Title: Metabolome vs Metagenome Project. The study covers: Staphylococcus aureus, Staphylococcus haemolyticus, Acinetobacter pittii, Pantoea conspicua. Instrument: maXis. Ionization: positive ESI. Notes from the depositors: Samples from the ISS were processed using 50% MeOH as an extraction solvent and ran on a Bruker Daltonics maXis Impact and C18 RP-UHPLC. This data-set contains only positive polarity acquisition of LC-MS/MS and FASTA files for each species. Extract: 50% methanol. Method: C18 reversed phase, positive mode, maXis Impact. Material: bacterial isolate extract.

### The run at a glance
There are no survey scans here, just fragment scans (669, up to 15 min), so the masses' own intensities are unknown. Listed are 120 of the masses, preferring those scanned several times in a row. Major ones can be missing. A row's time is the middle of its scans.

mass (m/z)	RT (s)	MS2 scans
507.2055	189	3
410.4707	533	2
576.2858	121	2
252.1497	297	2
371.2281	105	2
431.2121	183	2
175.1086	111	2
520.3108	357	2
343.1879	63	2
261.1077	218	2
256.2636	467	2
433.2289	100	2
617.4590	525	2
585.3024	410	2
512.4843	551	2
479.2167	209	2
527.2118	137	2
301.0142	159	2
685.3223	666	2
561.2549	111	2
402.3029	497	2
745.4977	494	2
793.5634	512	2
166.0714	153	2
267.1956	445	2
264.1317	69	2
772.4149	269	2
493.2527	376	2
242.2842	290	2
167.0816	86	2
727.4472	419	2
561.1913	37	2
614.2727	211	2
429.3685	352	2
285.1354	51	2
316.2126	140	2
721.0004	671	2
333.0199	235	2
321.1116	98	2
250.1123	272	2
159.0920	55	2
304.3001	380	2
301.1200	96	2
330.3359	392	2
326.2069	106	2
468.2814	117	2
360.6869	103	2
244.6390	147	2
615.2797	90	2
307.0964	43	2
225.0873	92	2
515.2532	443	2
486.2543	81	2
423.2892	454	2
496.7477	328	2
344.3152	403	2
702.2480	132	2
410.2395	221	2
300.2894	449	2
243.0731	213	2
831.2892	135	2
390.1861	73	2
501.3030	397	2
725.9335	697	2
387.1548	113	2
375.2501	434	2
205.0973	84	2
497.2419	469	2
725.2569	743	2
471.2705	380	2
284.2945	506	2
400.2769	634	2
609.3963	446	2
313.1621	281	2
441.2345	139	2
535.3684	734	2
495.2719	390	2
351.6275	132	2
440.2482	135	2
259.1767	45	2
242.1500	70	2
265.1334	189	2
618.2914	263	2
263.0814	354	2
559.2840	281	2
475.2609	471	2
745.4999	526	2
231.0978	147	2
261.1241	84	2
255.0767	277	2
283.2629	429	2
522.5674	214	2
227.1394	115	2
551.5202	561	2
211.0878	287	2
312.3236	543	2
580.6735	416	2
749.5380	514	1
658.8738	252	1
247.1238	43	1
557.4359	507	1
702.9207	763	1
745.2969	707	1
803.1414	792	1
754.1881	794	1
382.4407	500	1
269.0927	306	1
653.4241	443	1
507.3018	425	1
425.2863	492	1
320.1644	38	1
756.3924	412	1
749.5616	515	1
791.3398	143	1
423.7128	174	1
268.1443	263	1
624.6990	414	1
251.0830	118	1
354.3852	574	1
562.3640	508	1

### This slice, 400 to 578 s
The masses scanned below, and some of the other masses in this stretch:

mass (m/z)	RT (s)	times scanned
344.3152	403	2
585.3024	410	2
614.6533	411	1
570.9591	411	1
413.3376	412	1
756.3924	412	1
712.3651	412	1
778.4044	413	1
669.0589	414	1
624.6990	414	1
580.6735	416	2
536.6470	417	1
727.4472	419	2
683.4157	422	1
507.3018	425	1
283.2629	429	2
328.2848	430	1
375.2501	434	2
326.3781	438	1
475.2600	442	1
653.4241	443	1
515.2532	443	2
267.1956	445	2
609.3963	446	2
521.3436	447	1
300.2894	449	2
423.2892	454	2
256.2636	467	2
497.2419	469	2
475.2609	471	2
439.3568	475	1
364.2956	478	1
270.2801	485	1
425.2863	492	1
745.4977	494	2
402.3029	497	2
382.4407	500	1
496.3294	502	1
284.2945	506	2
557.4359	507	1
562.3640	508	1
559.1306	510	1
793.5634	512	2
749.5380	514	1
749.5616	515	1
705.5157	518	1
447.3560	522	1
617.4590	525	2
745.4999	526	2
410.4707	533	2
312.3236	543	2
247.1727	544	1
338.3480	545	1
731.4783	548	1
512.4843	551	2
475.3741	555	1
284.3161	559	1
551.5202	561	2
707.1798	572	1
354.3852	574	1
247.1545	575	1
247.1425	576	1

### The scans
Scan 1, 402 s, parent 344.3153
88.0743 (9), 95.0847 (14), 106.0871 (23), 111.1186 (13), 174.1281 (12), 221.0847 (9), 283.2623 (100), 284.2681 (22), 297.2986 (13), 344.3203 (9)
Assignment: C20H42NO3+; most likely C20H41NO3 as [M+H]+. No structure assigned. Likely class: Fatty Acyls.
Chance of each structure for C20H41NO3 [M+H]+:
N,N-bis(2-hydroxyethyl)hexadecanamide, CCCCCCCCCCCCCCCC(=O)N(CCO)CCO 43%
other 57%

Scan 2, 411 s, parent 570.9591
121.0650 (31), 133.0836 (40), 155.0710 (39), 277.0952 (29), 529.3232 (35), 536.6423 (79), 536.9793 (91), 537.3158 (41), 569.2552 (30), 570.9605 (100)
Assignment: By mass alone: 155.0710 C8H11O3+, 121.0650 C8H9O+.

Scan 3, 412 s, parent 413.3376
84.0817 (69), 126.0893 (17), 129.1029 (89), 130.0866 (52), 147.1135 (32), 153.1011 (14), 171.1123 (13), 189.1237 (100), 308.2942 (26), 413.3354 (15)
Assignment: C23H45N2O4+; most likely C23H44N2O4 as [M+H]+. No structure assigned. Likely class: Carboxylic acids and derivatives.
Chance of each structure for C23H44N2O4 [M+H]+:
CCCCCCCCCCCCCCC(=O)NCCCCC(NC(C)=O)C(=O)O (in silico) 13%
other 87%

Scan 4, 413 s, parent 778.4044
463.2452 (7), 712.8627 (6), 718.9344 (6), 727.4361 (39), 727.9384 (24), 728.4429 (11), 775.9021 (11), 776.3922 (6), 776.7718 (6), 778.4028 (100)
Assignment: Unassigned.

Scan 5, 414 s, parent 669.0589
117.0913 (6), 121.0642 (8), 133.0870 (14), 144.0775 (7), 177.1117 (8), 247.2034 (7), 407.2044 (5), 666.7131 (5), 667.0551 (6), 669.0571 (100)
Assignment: By mass alone: 117.0913 C6H13O2+.

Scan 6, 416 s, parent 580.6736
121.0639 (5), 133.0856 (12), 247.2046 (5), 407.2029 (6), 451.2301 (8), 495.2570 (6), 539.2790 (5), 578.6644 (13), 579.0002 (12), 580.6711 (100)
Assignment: No confident match or formula.

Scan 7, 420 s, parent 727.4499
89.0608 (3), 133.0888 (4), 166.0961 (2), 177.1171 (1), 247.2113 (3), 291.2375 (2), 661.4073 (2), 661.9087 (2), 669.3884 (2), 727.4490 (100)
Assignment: Not annotated.

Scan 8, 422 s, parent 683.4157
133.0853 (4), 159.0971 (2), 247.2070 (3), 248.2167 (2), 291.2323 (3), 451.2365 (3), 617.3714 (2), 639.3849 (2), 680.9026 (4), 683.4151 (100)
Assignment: Not annotated.

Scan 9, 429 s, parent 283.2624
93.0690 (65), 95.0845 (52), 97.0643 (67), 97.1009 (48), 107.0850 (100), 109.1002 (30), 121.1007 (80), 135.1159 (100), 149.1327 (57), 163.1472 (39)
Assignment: C18H35O2+; most likely C18H34O2 as [M+H]+. No structure assigned. Likely class: Fatty Acyls.

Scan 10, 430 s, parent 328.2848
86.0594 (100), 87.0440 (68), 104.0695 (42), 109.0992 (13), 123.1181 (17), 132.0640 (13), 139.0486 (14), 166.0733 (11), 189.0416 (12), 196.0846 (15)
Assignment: Assigned product ions: 104.0695 C4H10NO2+, 87.0440 C4H7O2+, 86.0594 C4H8NO+. The ion is C19H38NO3+.

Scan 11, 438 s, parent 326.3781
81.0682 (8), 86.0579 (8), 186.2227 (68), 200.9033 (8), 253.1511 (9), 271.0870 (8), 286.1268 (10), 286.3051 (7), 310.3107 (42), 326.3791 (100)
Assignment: Ion formula probably C22H48N+.

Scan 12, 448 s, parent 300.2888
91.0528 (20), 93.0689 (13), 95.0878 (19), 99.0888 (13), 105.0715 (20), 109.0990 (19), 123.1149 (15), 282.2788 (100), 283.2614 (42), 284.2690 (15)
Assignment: The ion is C18H38NO2+. Likely class: Fatty Acyls.
Chance of each structure for C18H37NO2 [M+H]+:
Palmitoylethanolamide, CCCCCCCCCCCCCCCC(=O)NCCO 7%
other 93%

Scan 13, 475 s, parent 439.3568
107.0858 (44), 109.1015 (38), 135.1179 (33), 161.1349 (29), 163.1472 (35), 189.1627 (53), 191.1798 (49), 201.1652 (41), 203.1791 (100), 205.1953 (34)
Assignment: Assigned product ions: 203.1791 C15H23+, 191.1798 C14H23+, 189.1627 C14H21+, 107.0858 C8H11+. The ion is C30H47O2+. Likely class: Prenol lipids.

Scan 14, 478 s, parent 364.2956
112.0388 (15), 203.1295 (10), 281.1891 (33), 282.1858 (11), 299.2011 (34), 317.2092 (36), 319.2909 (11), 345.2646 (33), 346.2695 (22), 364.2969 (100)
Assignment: By mass alone: 112.0388 C5H6NO2+.

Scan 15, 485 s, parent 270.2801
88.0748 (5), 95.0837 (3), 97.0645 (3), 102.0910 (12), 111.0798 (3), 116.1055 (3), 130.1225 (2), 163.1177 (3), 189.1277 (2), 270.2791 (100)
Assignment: Assigned product ions: 111.0798 C7H11O+, 102.0910 C5H12NO+, 97.0645 C6H9O+, 88.0748 C4H10NO+. The ion is C17H36NO+.
Chance of each structure for C17H35NO [M+H]+:
N-Methyl hexadecanamide, CCCCCCCCCCCCCCCC(=O)NC 13%
Capsi-amide, CC(=O)NCCCCCCCCCCCCC(C)C 11%
N-dodecylpentanamide, CCCCCCCCCCCCNC(=O)CCCC 4%
other 72%

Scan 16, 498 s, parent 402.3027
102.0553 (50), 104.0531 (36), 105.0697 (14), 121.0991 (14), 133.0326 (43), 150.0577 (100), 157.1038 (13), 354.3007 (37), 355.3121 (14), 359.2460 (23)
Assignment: C22H44NO3S+; most likely C22H43NO3S as [M+H]+. No structure assigned. Likely class: Carboxylic acids and derivatives.
Chance of each structure for C22H43NO3S [M+H]+:
Met-C17:0, CCCCCCCCCCCCCCCCC(=O)NC(CCSC)C(=O)O (in silico) 8%
other 92%

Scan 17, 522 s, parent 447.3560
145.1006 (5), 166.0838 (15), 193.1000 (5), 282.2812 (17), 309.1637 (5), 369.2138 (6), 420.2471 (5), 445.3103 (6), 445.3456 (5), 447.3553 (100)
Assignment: By mass alone: 145.1006 C11H13+.

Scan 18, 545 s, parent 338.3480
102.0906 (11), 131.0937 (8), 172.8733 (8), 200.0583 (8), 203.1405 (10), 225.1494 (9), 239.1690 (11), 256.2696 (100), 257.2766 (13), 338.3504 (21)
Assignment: Unassigned.

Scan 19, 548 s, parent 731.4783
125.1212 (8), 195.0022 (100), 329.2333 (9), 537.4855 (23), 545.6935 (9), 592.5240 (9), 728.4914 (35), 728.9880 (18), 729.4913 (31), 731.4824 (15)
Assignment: Ion formula probably C37H73NaO10P+.

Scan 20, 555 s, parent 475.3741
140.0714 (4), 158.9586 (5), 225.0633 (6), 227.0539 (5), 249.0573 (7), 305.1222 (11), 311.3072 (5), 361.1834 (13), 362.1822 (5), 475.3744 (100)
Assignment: By mass alone: 140.0714 C7H10NO2+.

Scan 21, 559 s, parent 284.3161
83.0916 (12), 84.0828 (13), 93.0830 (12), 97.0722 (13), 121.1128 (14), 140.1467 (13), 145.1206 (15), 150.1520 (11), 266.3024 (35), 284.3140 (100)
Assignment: No annotation.

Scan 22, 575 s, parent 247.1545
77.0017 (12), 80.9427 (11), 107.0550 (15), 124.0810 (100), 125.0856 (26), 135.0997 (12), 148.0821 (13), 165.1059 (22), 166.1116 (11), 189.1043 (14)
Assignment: Possibly a dimer of the ion at 124.0810.

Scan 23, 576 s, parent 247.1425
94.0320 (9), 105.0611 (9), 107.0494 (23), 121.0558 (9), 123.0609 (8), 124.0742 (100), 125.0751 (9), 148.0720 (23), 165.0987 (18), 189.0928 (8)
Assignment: Possibly a dimer of the ion at 124.0742. By mass alone: 107.0494 C7H7O+.

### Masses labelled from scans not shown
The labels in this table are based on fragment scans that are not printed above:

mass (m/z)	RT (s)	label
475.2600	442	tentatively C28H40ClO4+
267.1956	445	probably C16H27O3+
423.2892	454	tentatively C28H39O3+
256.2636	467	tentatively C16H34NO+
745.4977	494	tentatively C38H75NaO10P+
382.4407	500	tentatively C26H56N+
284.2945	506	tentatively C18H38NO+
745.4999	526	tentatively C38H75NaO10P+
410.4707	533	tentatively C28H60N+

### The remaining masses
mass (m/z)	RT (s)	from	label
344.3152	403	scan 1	probably C20H41NO3 [M+H]+
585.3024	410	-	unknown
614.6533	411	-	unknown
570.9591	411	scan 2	unknown
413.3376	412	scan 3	probably C23H44N2O4 [M+H]+
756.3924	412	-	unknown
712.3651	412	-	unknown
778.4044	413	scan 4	unknown
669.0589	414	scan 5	unknown
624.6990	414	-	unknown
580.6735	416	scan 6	unknown
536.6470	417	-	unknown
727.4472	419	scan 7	unknown
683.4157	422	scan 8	unknown
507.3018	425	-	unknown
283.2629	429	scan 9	probably C18H34O2 [M+H]+
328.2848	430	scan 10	C19H38NO3+
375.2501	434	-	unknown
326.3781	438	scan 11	tentatively C22H48N+
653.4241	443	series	likely a PEG-type polymer or detergent, one of a series 44.026 Da apart in neutral mass
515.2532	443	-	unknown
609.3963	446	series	likely a PEG-type polymer or detergent, one of a series 44.026 Da apart in neutral mass
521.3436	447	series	likely a PEG-type polymer or detergent, one of a series 44.026 Da apart in neutral mass
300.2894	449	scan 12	C18H38NO2+
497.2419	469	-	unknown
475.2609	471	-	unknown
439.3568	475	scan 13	C30H47O2+
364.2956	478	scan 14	unknown
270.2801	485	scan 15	C17H36NO+
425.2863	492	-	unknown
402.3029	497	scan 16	probably C22H43NO3S [M+H]+
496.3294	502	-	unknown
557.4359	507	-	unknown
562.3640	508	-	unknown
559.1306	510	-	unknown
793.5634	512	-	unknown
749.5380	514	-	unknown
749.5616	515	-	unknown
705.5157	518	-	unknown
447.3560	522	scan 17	unknown
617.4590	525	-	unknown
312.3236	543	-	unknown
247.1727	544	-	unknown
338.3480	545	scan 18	unknown
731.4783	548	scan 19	tentatively C37H73NaO10P+
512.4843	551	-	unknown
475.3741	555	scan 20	unknown
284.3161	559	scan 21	unknown
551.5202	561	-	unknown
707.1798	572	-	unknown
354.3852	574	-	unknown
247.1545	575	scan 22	unknown
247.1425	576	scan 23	unknown